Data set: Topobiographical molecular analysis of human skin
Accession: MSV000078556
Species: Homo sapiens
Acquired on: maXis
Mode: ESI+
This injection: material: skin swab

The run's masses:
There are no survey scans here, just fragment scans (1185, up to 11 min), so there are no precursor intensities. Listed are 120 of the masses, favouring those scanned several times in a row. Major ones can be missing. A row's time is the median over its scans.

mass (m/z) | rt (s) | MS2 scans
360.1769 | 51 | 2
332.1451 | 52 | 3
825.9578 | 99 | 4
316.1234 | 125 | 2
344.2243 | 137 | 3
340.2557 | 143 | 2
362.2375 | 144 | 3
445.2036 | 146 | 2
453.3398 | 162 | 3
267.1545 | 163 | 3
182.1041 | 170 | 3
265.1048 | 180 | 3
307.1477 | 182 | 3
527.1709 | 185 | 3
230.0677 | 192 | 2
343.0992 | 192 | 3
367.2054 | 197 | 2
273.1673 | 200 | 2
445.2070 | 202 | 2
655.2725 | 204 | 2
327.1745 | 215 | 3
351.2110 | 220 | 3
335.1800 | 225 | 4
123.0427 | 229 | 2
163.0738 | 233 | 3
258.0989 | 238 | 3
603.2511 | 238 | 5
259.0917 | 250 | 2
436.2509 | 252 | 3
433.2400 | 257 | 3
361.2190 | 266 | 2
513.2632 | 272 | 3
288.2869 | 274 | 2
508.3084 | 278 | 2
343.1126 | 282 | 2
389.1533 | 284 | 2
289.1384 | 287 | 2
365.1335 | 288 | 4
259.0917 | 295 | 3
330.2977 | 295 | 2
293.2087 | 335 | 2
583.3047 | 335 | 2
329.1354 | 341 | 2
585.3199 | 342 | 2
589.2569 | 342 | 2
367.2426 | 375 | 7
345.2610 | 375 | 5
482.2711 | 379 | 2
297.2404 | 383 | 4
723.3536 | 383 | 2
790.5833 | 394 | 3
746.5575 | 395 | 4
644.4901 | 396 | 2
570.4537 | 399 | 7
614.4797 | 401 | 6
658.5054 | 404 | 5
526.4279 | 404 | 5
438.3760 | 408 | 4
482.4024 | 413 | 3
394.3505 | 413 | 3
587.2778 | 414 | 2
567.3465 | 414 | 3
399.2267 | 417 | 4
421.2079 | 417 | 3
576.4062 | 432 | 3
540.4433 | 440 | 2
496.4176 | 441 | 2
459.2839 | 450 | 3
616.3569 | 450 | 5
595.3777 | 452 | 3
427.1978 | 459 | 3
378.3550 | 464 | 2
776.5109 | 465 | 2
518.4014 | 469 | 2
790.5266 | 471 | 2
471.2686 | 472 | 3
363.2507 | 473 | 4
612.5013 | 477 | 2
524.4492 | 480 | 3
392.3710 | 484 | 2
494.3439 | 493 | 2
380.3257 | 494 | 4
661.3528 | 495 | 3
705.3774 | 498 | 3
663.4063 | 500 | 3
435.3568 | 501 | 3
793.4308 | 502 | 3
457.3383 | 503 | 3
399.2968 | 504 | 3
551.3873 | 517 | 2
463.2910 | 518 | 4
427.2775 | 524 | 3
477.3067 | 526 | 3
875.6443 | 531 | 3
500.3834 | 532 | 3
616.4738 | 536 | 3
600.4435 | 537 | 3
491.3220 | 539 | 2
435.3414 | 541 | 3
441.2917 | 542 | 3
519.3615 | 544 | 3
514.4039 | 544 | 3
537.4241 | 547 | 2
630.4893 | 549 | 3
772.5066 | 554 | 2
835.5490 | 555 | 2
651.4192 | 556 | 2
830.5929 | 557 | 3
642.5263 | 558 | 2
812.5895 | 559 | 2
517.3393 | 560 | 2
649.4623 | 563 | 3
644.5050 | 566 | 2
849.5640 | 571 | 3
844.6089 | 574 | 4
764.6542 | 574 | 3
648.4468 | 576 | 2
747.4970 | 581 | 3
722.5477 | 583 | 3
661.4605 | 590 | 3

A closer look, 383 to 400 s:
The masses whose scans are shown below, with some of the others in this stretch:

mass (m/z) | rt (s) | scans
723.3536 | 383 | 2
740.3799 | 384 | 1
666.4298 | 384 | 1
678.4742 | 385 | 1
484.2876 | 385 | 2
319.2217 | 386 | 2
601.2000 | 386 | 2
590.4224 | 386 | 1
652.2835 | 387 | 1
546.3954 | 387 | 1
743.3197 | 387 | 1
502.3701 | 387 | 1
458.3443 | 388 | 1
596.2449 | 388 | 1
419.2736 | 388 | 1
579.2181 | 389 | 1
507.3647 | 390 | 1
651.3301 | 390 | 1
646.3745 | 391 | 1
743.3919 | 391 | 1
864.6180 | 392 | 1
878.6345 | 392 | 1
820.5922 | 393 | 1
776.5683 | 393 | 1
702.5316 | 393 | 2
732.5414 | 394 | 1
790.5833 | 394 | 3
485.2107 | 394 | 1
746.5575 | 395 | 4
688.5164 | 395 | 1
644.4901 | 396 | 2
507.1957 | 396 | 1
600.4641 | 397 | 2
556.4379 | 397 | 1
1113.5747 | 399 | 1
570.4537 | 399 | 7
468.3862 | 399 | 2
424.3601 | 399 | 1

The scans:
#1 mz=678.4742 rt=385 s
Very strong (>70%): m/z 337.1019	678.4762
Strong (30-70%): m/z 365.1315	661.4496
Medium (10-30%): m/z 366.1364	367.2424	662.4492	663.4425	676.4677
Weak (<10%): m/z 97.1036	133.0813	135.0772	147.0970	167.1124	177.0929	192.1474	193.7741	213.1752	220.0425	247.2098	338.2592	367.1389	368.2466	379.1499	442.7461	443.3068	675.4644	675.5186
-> Ion formula probably C35H68NO11+. This scan alone may not settle the call.

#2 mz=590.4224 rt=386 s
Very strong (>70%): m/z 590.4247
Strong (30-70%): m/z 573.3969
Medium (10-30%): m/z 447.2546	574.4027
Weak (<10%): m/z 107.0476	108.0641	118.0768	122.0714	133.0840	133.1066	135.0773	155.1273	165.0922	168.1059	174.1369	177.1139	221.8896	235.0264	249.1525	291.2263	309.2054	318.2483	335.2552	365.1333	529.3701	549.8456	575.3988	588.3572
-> Ion C31H60NO9+, likely [M+NH4]+ of C31H56O9; structure open. This scan alone may not settle the call. (p = 0.85).
Structure candidates for C31H56O9 [M+NH4]+, most likely first: 0.42 CCCCCCCCCc1ccc(OCCOCCOCCOCCOCCOCCOCCOCCO)cc1 | 0.03 CCCCCCC(C)(C)c1ccc(OCCOCCOCCOCCOCCOCCOCCOCCO)cc1 | 0.55 not listed
Assigned peaks: 107.0476 C7H7O+ | 309.2054 C18H29O4+ | 447.2546 C22H39O9+ | 529.3701 C29H53O8+ loss of C2H7NO | 573.3969 C31H57O9+ loss of NH3 | 590.4247 precursor

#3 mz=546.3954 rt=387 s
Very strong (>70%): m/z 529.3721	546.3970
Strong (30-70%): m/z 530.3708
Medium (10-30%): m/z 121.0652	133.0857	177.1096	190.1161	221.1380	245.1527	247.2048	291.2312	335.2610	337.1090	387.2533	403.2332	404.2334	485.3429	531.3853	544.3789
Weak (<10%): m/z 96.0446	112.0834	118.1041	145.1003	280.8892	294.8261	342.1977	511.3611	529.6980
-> Ion formula probably C29H56NO8+. This scan alone may not settle the call. (p = 0.84).
Assigned peaks: 121.0652 C8H9O+ | 145.1003 C11H13+ | 245.1527 C16H21O2+ | 247.2048 C17H27O+ | 291.2312 C19H31O2+ | 403.2332 C20H35O8+ | 485.3429 C27H49O7+ loss of C2H7NO | 511.3611 C29H51O7+ loss of H2O + NH3 | 529.3721 C29H53O8+ loss of NH3 | 530.3708 C28H52NO8+ loss of CH4 | 546.3970 precursor

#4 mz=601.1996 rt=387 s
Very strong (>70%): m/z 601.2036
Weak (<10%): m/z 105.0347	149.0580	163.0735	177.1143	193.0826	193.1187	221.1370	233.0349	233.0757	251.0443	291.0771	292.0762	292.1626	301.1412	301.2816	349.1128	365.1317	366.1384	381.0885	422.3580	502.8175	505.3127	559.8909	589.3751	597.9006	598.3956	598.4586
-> Ion C32H34NaO10+, likely [M+Na]+ of C32H34O10; structure open. Another ion of the same compound would help confirm this. (p = 0.80).
Assigned peaks: 105.0347 C7H5O+ | 193.1187 C10H18NaO2+ | 221.1370 C10H21O5+ | 233.0757 C11H14NaO4+ | 349.1128 C14H21O10+ | 381.0885 C19H18NaO7+ | 601.2036 precursor

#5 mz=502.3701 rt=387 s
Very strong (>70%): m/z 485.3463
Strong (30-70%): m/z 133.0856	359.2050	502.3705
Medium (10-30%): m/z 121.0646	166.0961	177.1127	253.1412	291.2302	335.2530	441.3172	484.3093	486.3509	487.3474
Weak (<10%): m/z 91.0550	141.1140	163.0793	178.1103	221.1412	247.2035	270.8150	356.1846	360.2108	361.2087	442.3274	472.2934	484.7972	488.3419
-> Ion C27H52NO7+, likely [M+NH4]+ of C27H48O7; structure open. This scan alone may not settle the call. (p = 0.84).
Structure candidates for C27H48O7 [M+NH4]+, most likely first: 0.13 CCCCCCC(C)(C)c1ccc(OCCOCCOCCOCCOCCOCCO)cc1 | 0.03 CCCCCCCCCc1ccc(OCCOCCOCCOCCOCCOCCO)cc1 | 0.84 not listed
Assigned peaks: 91.0550 C7H7+ | 121.0646 C8H9O+ | 247.2035 C17H27O+ | 253.1412 C14H21O4+ | 359.2050 C18H31O7+ | 441.3172 C25H45O6+ loss of C2H7NO | 485.3463 C27H49O7+ loss of NH3 | 502.3705 precursor

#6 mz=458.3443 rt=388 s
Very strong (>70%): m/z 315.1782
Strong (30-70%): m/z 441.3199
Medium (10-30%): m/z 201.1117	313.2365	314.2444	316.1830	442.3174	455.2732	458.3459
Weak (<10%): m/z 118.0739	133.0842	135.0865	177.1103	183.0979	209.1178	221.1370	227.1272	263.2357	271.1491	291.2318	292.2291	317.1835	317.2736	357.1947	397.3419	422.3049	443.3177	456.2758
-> Ion C25H48NO6+, likely [M+NH4]+ of C25H44O6; structure open. This scan alone may not settle the call. (p = 0.86).
Structure candidates for C25H44O6 [M+NH4]+, most likely first: 0.34 CCCCCCC(C)(C)c1ccc(OCCOCCOCCOCCOCCO)cc1 | 0.04 CCCCCCCCCc1ccc(OCCOCCOCCOCCOCCO)cc1 | 0.03 CCCCCC(C)(CC)c1ccc(OCCOCCOCCOCCOCCO)cc1 | 0.59 not listed
Assigned peaks: 201.1117 C10H17O4+ | 209.1178 C12H17O3+ | 227.1272 C12H19O4+ | 263.2357 C18H31O+ | 313.2365 C18H33O4+ | 315.1782 C16H27O6+ | 441.3199 C25H45O6+ loss of NH3 | 442.3174 C24H44NO6+ loss of CH4 | 458.3459 precursor

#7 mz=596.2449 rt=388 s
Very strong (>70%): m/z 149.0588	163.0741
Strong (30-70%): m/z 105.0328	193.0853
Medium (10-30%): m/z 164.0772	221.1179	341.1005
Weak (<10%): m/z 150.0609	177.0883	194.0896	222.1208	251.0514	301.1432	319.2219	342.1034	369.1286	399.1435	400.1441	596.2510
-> Comes out with scan 4, and the two masses fit one molecule, C32H34O10, as [M+Na]+ there and [M+NH4]+ here. That would make the ion C32H38NO10+.
Assigned peaks: 105.0328 C7H5O+ | 149.0588 C9H9O2+ | 163.0741 C10H11O2+ | 193.0853 C11H13O3+ | 221.1179 C13H17O3+ | 301.1432 C18H21O4+ | 341.1005 C19H17O6+ | 369.1286 C21H21O6+ | 399.1435 C22H23O7+ | 596.2510 precursor

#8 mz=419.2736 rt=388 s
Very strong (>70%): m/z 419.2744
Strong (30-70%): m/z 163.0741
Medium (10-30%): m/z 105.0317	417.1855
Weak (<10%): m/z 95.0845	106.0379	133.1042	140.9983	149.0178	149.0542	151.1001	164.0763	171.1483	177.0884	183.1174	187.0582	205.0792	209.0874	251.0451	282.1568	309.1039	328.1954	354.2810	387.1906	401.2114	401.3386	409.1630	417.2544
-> Ion formula probably C23H40NaO5+. Another ion of the same compound would help confirm this.

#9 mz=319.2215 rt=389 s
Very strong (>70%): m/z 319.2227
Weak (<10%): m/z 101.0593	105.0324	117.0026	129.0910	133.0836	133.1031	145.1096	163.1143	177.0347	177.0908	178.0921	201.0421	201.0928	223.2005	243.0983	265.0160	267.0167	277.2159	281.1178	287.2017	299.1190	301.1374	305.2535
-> Ion formula probably C18H32NaO3+. Another ion of the same compound would help confirm this.

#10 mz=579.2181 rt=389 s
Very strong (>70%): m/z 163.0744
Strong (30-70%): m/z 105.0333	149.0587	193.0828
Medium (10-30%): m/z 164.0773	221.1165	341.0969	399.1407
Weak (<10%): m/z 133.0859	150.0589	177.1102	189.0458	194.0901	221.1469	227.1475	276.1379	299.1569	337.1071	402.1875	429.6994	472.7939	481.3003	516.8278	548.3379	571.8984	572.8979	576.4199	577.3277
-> Elutes with scan 4, and the two masses fit one molecule, C32H34O10, as [M+Na]+ there and [M+H]+ here. So this ion is probably C32H35O10+.
Assigned peaks: 105.0333 C7H5O+ | 133.0859 C6H13O3+ | 149.0587 C9H9O2+ | 163.0744 C10H11O2+ | 177.1102 C8H17O4+ | 193.0828 C11H13O3+ | 221.1165 C13H17O3+ | 341.0969 C19H17O6+ | 399.1407 C22H23O7+

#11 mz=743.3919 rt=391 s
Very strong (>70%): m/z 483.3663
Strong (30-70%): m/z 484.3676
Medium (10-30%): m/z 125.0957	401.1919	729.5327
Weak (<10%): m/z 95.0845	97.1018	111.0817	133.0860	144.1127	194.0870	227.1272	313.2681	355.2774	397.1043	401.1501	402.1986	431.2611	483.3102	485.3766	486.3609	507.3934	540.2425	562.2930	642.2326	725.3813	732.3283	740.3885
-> A weak lead: PI 25:1;O2, C34H63O15P, [M+H]+. (p = 0.64).
Assigned peaks: 95.0845 C7H11+ | 97.1018 C7H13+ | 111.0817 C7H11O+ | 125.0957 C8H13O+ | 133.0860 C6H13O3+ | 227.1272 C12H19O4+ | 431.2611 C22H39O8+ | 483.3663 C28H51O6+ | 507.3934 C31H56O3P+ | 725.3813 C34H62O14P+ loss of H2O

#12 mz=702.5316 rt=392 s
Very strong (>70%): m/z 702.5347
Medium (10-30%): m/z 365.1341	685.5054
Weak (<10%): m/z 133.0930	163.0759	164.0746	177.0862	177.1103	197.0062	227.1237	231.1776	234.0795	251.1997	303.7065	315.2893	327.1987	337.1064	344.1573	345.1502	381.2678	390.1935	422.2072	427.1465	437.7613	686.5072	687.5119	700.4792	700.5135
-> Ion formula probably C35H76NO12+. This scan alone may not settle the call.

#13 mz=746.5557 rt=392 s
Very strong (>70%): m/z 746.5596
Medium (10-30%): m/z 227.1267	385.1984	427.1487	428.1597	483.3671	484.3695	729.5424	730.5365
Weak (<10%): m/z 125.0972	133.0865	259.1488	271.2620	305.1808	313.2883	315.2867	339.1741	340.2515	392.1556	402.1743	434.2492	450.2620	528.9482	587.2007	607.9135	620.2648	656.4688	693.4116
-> Ion formula probably C37H80NO13+. This scan alone may not settle the call.

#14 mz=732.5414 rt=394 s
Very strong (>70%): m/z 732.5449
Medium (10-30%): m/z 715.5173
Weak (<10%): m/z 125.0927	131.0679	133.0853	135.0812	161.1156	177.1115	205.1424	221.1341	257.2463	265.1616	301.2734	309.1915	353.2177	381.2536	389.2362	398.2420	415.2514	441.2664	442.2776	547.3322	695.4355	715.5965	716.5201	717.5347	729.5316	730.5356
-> Ion formula probably C36H78NO13+. (p = 0.65).
Assigned peaks: 131.0679 C6H11O3+ | 133.0853 C6H13O3+ | 135.0812 C9H11O+ | 161.1156 C8H17O3+ | 177.1115 C8H17O4+ | 205.1424 C10H21O4+ | 257.2463 C16H33O2+ | 265.1616 C12H25O6+ | 301.2734 C18H37O3+ | 381.2536 C29H33+ | 415.2514 C18H39O10+ | 547.3322 C24H51O13+ | 715.5173 C36H75O13+ loss of NH3 | 732.5449 precursor

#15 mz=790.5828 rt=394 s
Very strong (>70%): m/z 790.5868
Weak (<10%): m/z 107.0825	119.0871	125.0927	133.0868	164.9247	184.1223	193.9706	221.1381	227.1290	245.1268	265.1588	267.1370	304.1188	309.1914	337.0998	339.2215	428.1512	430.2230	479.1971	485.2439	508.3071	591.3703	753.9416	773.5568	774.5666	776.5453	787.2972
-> Ion formula probably C39H84NO14+. This scan alone may not settle the call.

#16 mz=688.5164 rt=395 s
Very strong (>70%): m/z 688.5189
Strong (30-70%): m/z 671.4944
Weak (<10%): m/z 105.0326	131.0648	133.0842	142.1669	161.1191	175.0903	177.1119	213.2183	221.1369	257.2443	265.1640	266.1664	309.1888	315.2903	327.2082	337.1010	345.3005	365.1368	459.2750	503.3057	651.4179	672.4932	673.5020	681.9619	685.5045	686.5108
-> Ion formula probably C34H74NO12+. This scan alone may not settle the call. (p = 0.81).
Assigned peaks: 105.0326 C7H5O+ | 133.0842 C6H13O3+ | 177.1119 C8H17O4+ | 213.2183 C14H29O+ | 221.1369 C10H21O5+ | 257.2443 C16H33O2+ | 265.1640 C12H25O6+ | 309.1888 C14H29O7+ | 327.2082 C25H27+ | 459.2750 C20H43O11+ | 503.3057 C22H47O12+ | 671.4944 C34H71O12+ loss of NH3 | 672.4932 C33H70NO12+ loss of CH4 | 688.5189 precursor

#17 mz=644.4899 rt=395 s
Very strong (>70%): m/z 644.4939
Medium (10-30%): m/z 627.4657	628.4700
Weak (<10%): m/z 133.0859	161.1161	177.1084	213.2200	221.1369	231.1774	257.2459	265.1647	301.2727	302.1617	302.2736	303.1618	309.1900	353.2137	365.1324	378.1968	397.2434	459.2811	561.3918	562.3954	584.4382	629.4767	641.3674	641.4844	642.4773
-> Ion formula probably C32H70NO11+. (p = 0.65).
Structure candidates for C32H66O11 [M+NH4]+, most likely first: 0.43 CCCCCCCCCCCCOCCOCCOCCOCCOCCOCCOCCOCCOCCOCCO | 0.57 not listed
Assigned peaks: 133.0859 C6H13O3+ | 161.1161 C8H17O3+ | 213.2200 C14H29O+ | 221.1369 C10H21O5+ | 257.2459 C16H33O2+ | 265.1647 C12H25O6+ | 301.2727 C18H37O3+ | 302.1617 C14H24NO6+ | 309.1900 C14H29O7+ | 353.2137 C16H33O8+ | 459.2811 C20H43O11+ | 584.4382 C29H62NO10+ loss of C3H8O | 627.4657 C32H67O11+ loss of NH3 | 644.4939 precursor

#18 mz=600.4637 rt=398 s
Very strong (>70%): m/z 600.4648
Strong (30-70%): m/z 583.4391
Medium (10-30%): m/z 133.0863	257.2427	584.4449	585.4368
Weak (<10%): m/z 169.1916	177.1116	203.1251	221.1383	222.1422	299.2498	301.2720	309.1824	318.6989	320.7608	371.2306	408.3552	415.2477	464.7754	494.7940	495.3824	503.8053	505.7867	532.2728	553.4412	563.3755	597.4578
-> [M+NH4]+ of C30H62O10; a weak lead is Polidocanol, CCCCCCCCCCCCOCCOCCOCCOCCOCCOCCOCCOCCOCCO or something close to it.

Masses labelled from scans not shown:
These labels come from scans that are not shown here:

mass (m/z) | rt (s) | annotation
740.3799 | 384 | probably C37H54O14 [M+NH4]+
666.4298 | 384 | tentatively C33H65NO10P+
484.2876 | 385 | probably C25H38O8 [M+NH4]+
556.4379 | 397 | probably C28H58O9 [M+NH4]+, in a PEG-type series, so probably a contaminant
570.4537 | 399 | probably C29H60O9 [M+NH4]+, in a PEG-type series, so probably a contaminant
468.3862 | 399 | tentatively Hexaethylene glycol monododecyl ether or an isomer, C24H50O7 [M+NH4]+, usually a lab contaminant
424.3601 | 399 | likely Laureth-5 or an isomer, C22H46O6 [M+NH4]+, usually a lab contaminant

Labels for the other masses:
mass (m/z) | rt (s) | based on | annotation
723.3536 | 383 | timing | probably [M+H]+ of the molecule that gives 740.3799 (C37H54O14)
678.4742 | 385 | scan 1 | tentatively C35H68NO11+
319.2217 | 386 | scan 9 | tentatively C18H32NaO3+
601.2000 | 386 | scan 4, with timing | probably [M+Na]+ of the molecule that gives 579.2181 (C32H34O10)
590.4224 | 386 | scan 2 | probably C31H56O9 [M+NH4]+
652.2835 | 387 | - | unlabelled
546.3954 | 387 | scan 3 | tentatively C29H56NO8+
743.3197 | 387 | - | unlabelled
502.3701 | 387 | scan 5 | probably C27H48O7 [M+NH4]+
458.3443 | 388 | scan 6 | probably C25H44O6 [M+NH4]+
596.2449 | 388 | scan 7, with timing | probably [M+NH4]+ of the molecule that gives 579.2181 (C32H34O10)
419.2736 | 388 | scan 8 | tentatively C23H40NaO5+
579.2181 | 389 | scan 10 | probably C32H34O10 [M+H]+
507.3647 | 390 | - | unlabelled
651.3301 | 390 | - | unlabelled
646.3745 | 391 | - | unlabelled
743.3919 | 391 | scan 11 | tentatively PI 25:1;O2, C34H63O15P [M+H]+
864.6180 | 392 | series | probably a PEG-type polymer or detergent, in a series 44.026 Da apart in neutral mass
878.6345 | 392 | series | probably a PEG-type polymer or detergent, in a series 44.026 Da apart in neutral mass
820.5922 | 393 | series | probably a PEG-type polymer or detergent, in a series 44.026 Da apart in neutral mass
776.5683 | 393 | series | probably a PEG-type polymer or detergent, in a series 44.026 Da apart in neutral mass
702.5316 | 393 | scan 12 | tentatively C35H76NO12+, in a PEG-type series, so probably a contaminant
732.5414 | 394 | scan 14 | tentatively C36H78NO13+, in a PEG-type series, so probably a contaminant
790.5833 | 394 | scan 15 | tentatively C39H84NO14+, in a PEG-type series, so probably a contaminant
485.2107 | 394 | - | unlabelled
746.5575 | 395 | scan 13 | tentatively C37H80NO13+, in a PEG-type series, so probably a contaminant
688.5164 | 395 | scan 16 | tentatively C34H74NO12+, in a PEG-type series, so probably a contaminant
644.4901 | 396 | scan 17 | tentatively C32H70NO11+, in a PEG-type series, so probably a contaminant
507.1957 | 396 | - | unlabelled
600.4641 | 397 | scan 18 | tentatively Polidocanol or an isomer, C30H62O10 [M+NH4]+, usually a lab contaminant
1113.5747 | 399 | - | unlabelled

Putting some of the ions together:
- At 384 s, 2 masses probably come from one molecule, C37H54O14: 740.3799 [M+NH4]+ and 723.3536 [M+H]+.
- At 389 s, 3 masses probably come from one molecule, C32H34O10: 579.2181 [M+H]+, 601.2000 [M+Na]+ and 596.2449 [M+NH4]+.